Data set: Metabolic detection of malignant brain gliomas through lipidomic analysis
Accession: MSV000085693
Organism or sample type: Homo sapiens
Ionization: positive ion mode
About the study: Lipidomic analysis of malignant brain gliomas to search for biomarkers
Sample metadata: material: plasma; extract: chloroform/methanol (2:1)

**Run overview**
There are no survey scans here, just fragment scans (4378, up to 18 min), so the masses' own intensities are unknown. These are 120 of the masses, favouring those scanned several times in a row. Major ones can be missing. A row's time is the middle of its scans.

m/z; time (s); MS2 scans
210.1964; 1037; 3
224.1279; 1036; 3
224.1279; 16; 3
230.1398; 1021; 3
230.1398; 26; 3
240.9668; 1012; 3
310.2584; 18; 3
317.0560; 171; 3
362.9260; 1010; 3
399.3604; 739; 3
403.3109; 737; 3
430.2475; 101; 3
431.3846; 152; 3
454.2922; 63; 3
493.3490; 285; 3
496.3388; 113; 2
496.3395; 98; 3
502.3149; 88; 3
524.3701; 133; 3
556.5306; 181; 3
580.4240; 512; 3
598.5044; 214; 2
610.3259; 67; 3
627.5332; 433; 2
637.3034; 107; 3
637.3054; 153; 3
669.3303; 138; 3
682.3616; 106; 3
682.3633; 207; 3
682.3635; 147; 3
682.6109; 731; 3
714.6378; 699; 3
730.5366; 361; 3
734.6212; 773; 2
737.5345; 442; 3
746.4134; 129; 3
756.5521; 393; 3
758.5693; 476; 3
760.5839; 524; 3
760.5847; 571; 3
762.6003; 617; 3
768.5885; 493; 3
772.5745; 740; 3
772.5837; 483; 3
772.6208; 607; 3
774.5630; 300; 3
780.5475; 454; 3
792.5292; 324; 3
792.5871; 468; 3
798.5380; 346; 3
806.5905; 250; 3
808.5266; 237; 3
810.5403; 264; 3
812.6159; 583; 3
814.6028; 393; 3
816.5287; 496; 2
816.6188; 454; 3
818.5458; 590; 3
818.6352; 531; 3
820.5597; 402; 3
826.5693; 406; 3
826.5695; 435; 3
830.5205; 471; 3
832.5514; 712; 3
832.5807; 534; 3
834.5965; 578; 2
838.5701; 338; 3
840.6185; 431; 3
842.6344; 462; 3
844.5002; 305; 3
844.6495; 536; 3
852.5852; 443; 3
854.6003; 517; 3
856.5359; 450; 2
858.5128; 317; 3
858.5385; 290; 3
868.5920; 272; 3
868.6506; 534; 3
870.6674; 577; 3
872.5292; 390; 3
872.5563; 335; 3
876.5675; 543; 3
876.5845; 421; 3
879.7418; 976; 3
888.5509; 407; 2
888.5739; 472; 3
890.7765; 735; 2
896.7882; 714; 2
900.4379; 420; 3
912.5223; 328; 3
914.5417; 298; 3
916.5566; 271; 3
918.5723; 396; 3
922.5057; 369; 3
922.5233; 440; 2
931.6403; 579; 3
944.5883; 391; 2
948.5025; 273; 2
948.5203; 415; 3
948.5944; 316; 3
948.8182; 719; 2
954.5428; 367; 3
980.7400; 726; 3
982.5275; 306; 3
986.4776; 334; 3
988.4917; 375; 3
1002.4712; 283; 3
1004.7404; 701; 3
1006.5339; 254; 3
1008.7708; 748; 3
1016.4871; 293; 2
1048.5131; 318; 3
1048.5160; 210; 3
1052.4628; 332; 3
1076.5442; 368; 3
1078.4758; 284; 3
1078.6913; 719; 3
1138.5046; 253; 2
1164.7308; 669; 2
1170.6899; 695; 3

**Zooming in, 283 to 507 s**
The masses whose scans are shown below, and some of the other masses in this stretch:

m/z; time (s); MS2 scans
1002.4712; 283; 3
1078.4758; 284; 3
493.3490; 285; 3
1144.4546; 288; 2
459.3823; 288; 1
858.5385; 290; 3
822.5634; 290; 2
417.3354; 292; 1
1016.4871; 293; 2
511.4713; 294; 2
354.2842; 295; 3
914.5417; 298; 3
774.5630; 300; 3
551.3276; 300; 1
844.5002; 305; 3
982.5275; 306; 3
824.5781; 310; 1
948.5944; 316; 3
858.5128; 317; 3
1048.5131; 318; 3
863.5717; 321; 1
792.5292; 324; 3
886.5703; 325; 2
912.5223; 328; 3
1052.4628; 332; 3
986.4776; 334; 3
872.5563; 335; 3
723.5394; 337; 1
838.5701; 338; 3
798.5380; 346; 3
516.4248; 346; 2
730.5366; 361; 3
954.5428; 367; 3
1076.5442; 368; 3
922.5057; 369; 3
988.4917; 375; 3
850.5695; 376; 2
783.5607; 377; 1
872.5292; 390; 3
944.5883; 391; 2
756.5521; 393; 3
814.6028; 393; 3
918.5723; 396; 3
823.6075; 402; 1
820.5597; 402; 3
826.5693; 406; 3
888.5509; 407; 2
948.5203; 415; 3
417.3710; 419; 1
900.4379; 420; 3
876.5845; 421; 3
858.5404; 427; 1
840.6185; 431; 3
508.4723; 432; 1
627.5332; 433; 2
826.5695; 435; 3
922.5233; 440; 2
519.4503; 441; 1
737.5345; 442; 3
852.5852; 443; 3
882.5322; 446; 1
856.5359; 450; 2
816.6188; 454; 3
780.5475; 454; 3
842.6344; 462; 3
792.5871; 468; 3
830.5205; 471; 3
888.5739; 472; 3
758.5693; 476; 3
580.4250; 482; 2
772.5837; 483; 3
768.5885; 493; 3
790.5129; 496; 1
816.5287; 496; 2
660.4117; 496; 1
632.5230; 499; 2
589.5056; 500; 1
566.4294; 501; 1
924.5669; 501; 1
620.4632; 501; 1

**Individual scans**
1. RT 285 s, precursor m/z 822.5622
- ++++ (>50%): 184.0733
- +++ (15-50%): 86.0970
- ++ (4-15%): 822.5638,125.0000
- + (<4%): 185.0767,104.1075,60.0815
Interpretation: Ion C46H81NO9P+, likely [M+H]+ of C46H80NO9P; structure open. Estimated probability 0.91. Likely class: Glycerophospholipids.
Fragment ions:
- 822.5638 precursor
- 125.0000 C2H6O4P+
- 86.0970 C5H12N+

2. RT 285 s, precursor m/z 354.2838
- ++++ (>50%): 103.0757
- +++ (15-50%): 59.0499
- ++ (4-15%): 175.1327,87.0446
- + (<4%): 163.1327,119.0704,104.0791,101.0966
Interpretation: Ion C17H40NO6+, likely [M+NH4]+ of C17H36O6; structure open. Estimated probability 0.95. Likely class: Organooxygen compounds.
Candidates for C17H36O6 [M+NH4]+, with the chance of each:
- CCCCOCCOCCOCOCCOCCOCCCC 0.42
- other 0.58
Fragment ions:
- 175.1327 C9H19O3+
- 103.0757 C5H11O2+
- 87.0446 C4H7O2+
- 59.0499 C3H7O+

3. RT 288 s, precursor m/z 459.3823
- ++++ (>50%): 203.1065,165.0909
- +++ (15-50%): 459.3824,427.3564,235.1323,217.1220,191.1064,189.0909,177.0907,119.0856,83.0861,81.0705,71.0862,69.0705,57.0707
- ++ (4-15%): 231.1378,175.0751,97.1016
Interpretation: Ion formula C30H51O3+; adduct and structure open. Estimated probability 0.99.
Fragment ions:
- 459.3824 precursor
- 427.3564 C29H47O2+ (CH4O lost)
- 235.1323 C14H19O3+
- 231.1378 C15H19O2+
- 217.1220 C14H17O2+
- 203.1065 C13H15O2+
- 191.1064 C12H15O2+
- 189.0909 C12H13O2+
- 177.0907 C11H13O2+
- 175.0751 C11H11O2+
- 165.0909 C10H13O2+
- 119.0856 C9H11+
- 97.1016 C7H13+
- 83.0861 C6H11+
- 81.0705 C6H9+
- 71.0862 C5H11+
- 69.0705 C5H9+
- 57.0707 C4H9+

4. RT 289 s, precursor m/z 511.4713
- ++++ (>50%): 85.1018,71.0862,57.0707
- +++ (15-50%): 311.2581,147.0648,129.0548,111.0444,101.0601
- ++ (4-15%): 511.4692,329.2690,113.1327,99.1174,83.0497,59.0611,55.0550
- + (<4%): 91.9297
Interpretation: Ion formula C32H63O4+; adduct and structure open. Estimated probability 0.99. Likely class: Fatty Acyls.
Fragment ions:
- 511.4692 precursor
- 329.2690 C19H37O4+
- 311.2581 C19H35O3+
- 147.0648 C6H11O4+
- 129.0548 C6H9O3+
- 113.1327 C8H17+
- 111.0444 C6H7O2+
- 101.0601 C5H9O2+
- 99.1174 C7H15+
- 85.1018 C6H13+
- 83.0497 C5H7O+
- 71.0862 C5H11+
- 57.0707 C4H9+
- 55.0550 C4H7+

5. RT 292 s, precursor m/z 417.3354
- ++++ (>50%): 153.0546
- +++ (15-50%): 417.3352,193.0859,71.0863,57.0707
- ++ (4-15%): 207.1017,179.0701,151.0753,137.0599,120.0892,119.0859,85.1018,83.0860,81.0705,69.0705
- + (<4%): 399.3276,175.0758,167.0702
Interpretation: Ion formula C27H45O3+; adduct and structure open. Estimated probability 1.00.
Fragment ions:
- 417.3352 precursor
- 207.1017 C12H15O3+
- 193.0859 C11H13O3+
- 179.0701 C10H11O3+
- 153.0546 C8H9O3+
- 151.0753 C9H11O2+
- 137.0599 C8H9O2+
- 119.0859 C9H11+
- 85.1018 C6H13+
- 83.0860 C6H11+
- 81.0705 C6H9+
- 71.0863 C5H11+
- 69.0705 C5H9+
- 57.0707 C4H9+

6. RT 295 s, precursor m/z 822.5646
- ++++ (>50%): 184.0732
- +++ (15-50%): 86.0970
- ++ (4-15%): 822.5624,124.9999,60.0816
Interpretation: Ion C46H81NO9P+, likely [M+H]+ of C46H80NO9P; structure open. Estimated probability 0.91. Likely class: Glycerophospholipids.
Fragment ions:
- 822.5624 precursor
- 124.9999 C2H6O4P+
- 86.0970 C5H12N+
- 60.0816 C3H10N+

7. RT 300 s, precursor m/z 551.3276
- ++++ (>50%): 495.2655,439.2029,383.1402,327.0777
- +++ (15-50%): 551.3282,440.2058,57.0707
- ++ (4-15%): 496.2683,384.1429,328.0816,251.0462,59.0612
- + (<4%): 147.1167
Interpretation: Ion formula C34H48O4P+; adduct and structure open. Estimated probability 0.99. Likely class: Organic phosphoric acids and derivatives.
Fragment ions:
- 551.3282 precursor
- 495.2655 C30H40O4P+ (C4H8 lost)
- 439.2029 C26H32O4P+
- 383.1402 C22H24O4P+
- 327.0777 C18H16O4P+
- 251.0462 C12H12O4P+
- 57.0707 C4H9+

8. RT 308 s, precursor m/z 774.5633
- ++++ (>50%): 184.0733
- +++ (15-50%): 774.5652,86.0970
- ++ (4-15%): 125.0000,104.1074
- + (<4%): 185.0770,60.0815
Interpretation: Ion formula C42H81NO9P+; adduct and structure open. Estimated probability 0.95. Likely class: Glycerophospholipids.
Fragment ions:
- 774.5652 precursor
- 125.0000 C2H6O4P+
- 104.1074 C5H14NO+
- 86.0970 C5H12N+

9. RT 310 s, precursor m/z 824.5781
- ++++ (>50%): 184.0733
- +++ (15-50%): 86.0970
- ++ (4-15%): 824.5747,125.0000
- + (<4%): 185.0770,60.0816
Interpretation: Lipid PC 38:5;O (C46H82NO9P, [M+H]+); chains and positions are not fixed. Estimated probability 0.94.
Fragment ions:
- 824.5747 precursor
- 125.0000 C2H6O4P+
- 86.0970 C5H12N+

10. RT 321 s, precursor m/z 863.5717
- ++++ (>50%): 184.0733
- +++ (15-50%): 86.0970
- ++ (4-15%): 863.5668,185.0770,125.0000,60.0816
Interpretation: Ion formula probably C42H85N2NaO12P+. This ion alone may not settle the call. Estimated probability 0.59.
Fragment ions:
- 863.5668 precursor
- 86.0970 C5H12N+
- 60.0816 C3H10N+

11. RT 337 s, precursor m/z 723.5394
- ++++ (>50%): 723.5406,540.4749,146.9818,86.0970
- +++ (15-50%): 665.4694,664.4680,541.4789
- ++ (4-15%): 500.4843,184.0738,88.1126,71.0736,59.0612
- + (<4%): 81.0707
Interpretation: Ion C39H77N2NaO6P+, likely [M+Na]+ of C39H77N2O6P; structure open. Estimated probability 0.96. Likely class: Sphingolipids.
Fragment ions:
- 723.5406 precursor
- 664.4680 C36H68NNaO6P+ (C3H9N lost)
- 540.4749 C34H63NNaO2+
- 146.9818 C2H5NaO4P+
- 88.1126 C5H14N+
- 86.0970 C5H12N+
- 59.0612 C2H7N2+

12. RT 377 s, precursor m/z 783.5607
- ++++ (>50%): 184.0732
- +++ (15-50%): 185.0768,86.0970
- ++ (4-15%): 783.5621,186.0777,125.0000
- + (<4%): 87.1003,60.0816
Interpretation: Ion formula probably C41H81N2NaO8P+. This ion alone may not settle the call. Estimated probability 0.75.
Fragment ions:
- 783.5621 precursor
- 86.0970 C5H12N+

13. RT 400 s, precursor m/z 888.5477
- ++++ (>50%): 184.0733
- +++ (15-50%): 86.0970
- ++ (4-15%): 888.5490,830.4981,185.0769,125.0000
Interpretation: Probably PC 40:6;O, C48H84NO9P, as [M+K]+. This ion alone may not settle the call. Estimated probability 0.72.
Fragment ions:
- 888.5490 precursor
- 86.0970 C5H12N+

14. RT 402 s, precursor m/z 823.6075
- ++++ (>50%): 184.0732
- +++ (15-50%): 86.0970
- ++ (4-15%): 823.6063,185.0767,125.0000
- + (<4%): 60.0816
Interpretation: Ion formula probably C47H85NO8P+.

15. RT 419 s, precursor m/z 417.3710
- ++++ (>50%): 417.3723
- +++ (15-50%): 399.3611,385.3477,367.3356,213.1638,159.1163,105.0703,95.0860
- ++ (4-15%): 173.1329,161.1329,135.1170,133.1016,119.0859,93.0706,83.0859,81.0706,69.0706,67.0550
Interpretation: Ion formula probably C28H49O2+. Estimated probability 0.54.
Candidates for C28H48O2 [M+H]+, with the chance of each:
- COC1CCC2(C)C3CCC4(C)C(C(C)CCCC(C)C)CCC4C3CC3OC32C1 0.10
- COC1CCC2(C)C(=CCC3C2CCC2(C)C(C(C)CCCC(C)C)CCC32)C1O 0.04
- COCC12CCC(O)CC1=CCC1C2CCC2(C)C(C(C)CCCC(C)C)CCC12 0.03
- other 0.83
Fragment ions:
- 417.3723 precursor
- 399.3611 C28H47O+ (H2O lost)
- 385.3477 C27H45O+ (CH4O lost)
- 367.3356 C27H43+
- 213.1638 C16H21+
- 173.1329 C13H17+
- 161.1329 C12H17+
- 159.1163 C12H15+
- 135.1170 C10H15+
- 133.1016 C10H13+
- 119.0859 C9H11+
- 105.0703 C8H9+
- 95.0860 C7H11+
- 93.0706 C7H9+
- 83.0859 C6H11+
- 81.0706 C6H9+
- 69.0706 C5H9+
- 67.0550 C5H7+

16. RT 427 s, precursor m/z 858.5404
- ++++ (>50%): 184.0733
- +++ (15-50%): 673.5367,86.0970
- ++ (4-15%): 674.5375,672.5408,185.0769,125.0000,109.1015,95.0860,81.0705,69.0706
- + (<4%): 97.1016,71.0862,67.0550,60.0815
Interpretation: Fragments with one fitting formula: 95.0860 C7H11+, 86.0970 C5H12N+.

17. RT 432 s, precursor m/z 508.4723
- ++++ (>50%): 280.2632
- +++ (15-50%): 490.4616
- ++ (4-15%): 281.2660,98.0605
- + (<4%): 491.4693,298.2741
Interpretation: Ion formula C32H62NO3+; adduct and structure open. Estimated probability 1.00.
Fragment ions:
- 490.4616 C32H60NO2+ (H2O lost)
- 280.2632 C18H34NO+
- 98.0605 C5H8NO+

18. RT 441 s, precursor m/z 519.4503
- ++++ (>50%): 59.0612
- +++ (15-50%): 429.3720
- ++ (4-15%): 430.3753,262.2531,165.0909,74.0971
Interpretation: Candidate ion formulas, none certain: C32H59N2O3+, score 0.80. Top candidate: [M+H]+ of C32H58N2O3. If C32H59N2O3+: peaks explained: 429.3720 C29H49O2+, 262.2531 C18H32N+, 165.0909 C10H13O2+, 74.0971 C4H12N+, 59.0612 C2H7N2+.

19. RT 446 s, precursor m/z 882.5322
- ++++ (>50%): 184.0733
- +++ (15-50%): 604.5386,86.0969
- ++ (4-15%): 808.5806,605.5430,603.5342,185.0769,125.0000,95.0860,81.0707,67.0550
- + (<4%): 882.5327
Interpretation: Fragments with one fitting formula: 86.0969 C5H12N+, 81.0707 C6H9+.

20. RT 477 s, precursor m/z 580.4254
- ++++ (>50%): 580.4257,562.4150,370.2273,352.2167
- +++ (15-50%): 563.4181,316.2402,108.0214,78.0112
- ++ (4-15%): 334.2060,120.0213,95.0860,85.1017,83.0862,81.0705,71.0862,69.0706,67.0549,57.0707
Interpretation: The ion is best explained as C30H64NO5P2+.
Fragment ions:
- 580.4257 precursor
- 562.4150 C30H62NO4P2+ (H2O lost)
- 370.2273 C16H38NO4P2+
- 352.2167 C16H36NO3P2+
- 95.0860 C7H11+
- 85.1017 C6H13+
- 83.0862 C6H11+
- 81.0705 C6H9+
- 71.0862 C5H11+
- 69.0706 C5H9+
- 67.0549 C5H7+
- 57.0707 C4H9+

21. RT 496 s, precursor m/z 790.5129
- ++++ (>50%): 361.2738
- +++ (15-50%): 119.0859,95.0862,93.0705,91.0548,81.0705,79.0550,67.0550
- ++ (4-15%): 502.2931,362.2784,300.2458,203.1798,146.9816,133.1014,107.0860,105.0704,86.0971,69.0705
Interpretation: Fragments with one fitting formula: 133.1014 C10H13+, 119.0859 C9H11+, 107.0860 C8H11+, 105.0704 C8H9+, 95.0862 C7H11+, 93.0705 C7H9+, 91.0548 C7H7+, 86.0971 C5H12N+, 81.0705 C6H9+, 79.0550 C6H7+, 69.0705 C5H9+, 67.0550 C5H7+.

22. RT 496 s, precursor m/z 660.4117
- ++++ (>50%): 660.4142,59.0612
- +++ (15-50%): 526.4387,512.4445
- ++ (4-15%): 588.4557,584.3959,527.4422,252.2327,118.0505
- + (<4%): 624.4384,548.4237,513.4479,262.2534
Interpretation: Fragments with one fitting formula: 118.0505 C4H8NO3+, 59.0612 C2H7N2+.

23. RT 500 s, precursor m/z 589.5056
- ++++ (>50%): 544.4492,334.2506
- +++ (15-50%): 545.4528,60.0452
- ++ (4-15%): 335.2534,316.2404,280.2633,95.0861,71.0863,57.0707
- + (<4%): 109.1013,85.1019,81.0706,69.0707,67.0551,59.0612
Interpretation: Precursor loses C2H7N to 544.4492. Fragments with one fitting formula: 95.0861 C7H11+, 71.0863 C5H11+, 60.0452 C2H6NO+, 57.0707 C4H9+.

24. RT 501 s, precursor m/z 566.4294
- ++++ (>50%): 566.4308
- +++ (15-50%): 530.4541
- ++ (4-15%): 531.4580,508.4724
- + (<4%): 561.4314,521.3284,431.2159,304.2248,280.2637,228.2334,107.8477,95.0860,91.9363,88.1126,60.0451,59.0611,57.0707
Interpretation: Precursor loses HCl to 530.4541. Fragments with one fitting formula: 95.0860 C7H11+, 59.0611 C2H7N2+.

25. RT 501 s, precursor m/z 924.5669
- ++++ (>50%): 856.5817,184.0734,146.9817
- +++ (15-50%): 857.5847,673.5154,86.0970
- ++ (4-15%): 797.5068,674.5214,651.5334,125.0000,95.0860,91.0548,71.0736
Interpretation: Fragments with one fitting formula: 91.0548 C7H7+, 86.0970 C5H12N+.

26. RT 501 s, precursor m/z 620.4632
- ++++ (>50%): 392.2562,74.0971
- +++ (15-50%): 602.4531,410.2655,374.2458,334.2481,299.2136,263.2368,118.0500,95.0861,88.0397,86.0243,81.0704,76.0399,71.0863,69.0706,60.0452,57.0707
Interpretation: Precursor loses H2O to 602.4531. Candidate ion formulas, none certain: C33H67NO7P+, score 0.89; C35H62N3O6+, score 0.09. Top candidate: [M+H]+ of C33H66NO7P. If C33H67NO7P+: assigned ions: 602.4531 C33H65NO6P+, 410.2655 C19H41NO6P+, 392.2562 C19H39NO5P+, 374.2458 C19H37NO4P+, 263.2368 C18H31O+, 118.0500 C4H8NO3+, 95.0861 C7H11+, 88.0397 C3H6NO2+, 86.0243 C3H4NO2+, 81.0704 C6H9+, 76.0399 C2H6NO2+, 74.0971 C4H12N+, 71.0863 C5H11+, 69.0706 C5H9+, 60.0452 C2H6NO+, 57.0707 C4H9+.

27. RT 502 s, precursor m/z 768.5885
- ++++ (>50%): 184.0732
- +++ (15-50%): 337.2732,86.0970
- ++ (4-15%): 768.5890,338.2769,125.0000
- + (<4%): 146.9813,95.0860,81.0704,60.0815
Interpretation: Ion formula probably C44H83NO7P+. Estimated probability 0.85. Likely class: Glycerophospholipids.
Fragment ions:
- 768.5890 precursor
- 337.2732 C21H37O3+
- 125.0000 C2H6O4P+
- 86.0970 C5H12N+

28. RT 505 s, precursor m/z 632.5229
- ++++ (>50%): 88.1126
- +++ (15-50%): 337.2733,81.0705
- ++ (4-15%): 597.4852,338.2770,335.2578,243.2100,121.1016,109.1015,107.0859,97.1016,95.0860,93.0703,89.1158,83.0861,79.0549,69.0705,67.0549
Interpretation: Ion formula C39H70NO5+; adduct and structure open. Estimated probability 0.99. Likely class: Glycerolipids.
Fragment ions:
- 337.2733 C21H37O3+
- 335.2578 C21H35O3+
- 243.2100 C18H27+
- 121.1016 C9H13+
- 109.1015 C8H13+
- 107.0859 C8H11+
- 97.1016 C7H13+
- 95.0860 C7H11+
- 93.0703 C7H9+
- 83.0861 C6H11+
- 81.0705 C6H9+
- 79.0549 C6H7+
- 69.0705 C5H9+
- 67.0549 C5H7+

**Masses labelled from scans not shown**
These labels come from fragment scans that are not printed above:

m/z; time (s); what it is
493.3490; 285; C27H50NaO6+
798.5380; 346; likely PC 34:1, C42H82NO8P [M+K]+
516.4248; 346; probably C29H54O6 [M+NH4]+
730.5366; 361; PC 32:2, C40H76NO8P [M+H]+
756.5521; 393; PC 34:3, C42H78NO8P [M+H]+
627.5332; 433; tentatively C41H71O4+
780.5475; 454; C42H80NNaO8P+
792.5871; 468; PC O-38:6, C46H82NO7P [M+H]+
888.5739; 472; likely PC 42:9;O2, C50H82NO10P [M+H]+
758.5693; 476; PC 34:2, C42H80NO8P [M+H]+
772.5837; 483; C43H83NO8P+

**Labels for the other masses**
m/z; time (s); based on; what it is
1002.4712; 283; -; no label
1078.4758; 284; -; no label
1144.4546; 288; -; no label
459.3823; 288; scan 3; C30H51O3+
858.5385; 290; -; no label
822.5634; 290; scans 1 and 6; probably C46H80NO9P [M+H]+
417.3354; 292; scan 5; C27H45O3+
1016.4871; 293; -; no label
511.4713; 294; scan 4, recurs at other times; C32H63O4+ (perhaps background, or a peak's tail)
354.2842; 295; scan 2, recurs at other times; probably C17H36O6 [M+NH4]+ (perhaps background, or a peak's tail)
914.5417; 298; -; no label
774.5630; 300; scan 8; C42H81NO9P+
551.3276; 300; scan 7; C34H48O4P+
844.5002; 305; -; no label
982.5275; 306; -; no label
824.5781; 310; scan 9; PC 38:5;O, C46H82NO9P [M+H]+
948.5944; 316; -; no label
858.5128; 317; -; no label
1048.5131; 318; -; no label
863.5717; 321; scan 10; tentatively C42H85N2NaO12P+
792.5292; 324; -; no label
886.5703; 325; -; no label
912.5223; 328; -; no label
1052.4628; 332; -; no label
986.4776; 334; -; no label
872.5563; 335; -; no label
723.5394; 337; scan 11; probably C39H77N2O6P [M+Na]+
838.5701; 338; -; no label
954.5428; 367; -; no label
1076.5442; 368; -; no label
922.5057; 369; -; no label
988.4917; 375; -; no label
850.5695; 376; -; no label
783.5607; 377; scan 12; tentatively C41H81N2NaO8P+
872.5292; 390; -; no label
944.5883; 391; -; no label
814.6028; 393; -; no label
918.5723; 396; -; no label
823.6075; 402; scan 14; perhaps an isotope peak of C47H85NO8P+
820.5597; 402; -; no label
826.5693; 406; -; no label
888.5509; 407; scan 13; likely PC 40:6;O, C48H84NO9P [M+K]+
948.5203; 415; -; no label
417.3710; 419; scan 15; tentatively C28H49O2+
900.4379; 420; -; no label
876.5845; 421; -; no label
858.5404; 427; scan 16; no label
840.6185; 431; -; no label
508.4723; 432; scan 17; C32H62NO3+
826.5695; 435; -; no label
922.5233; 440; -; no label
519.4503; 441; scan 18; no label
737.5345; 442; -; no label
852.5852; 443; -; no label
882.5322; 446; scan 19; no label
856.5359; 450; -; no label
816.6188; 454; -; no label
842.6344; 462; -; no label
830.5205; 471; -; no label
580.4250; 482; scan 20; C30H64NO5P2+
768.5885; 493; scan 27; tentatively C44H83NO7P+
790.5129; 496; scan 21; no label
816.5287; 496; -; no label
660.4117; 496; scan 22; no label
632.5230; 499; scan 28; C39H70NO5+
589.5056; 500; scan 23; no label
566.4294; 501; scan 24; no label
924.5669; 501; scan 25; no label
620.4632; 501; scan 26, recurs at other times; no label (perhaps background, or a peak's tail)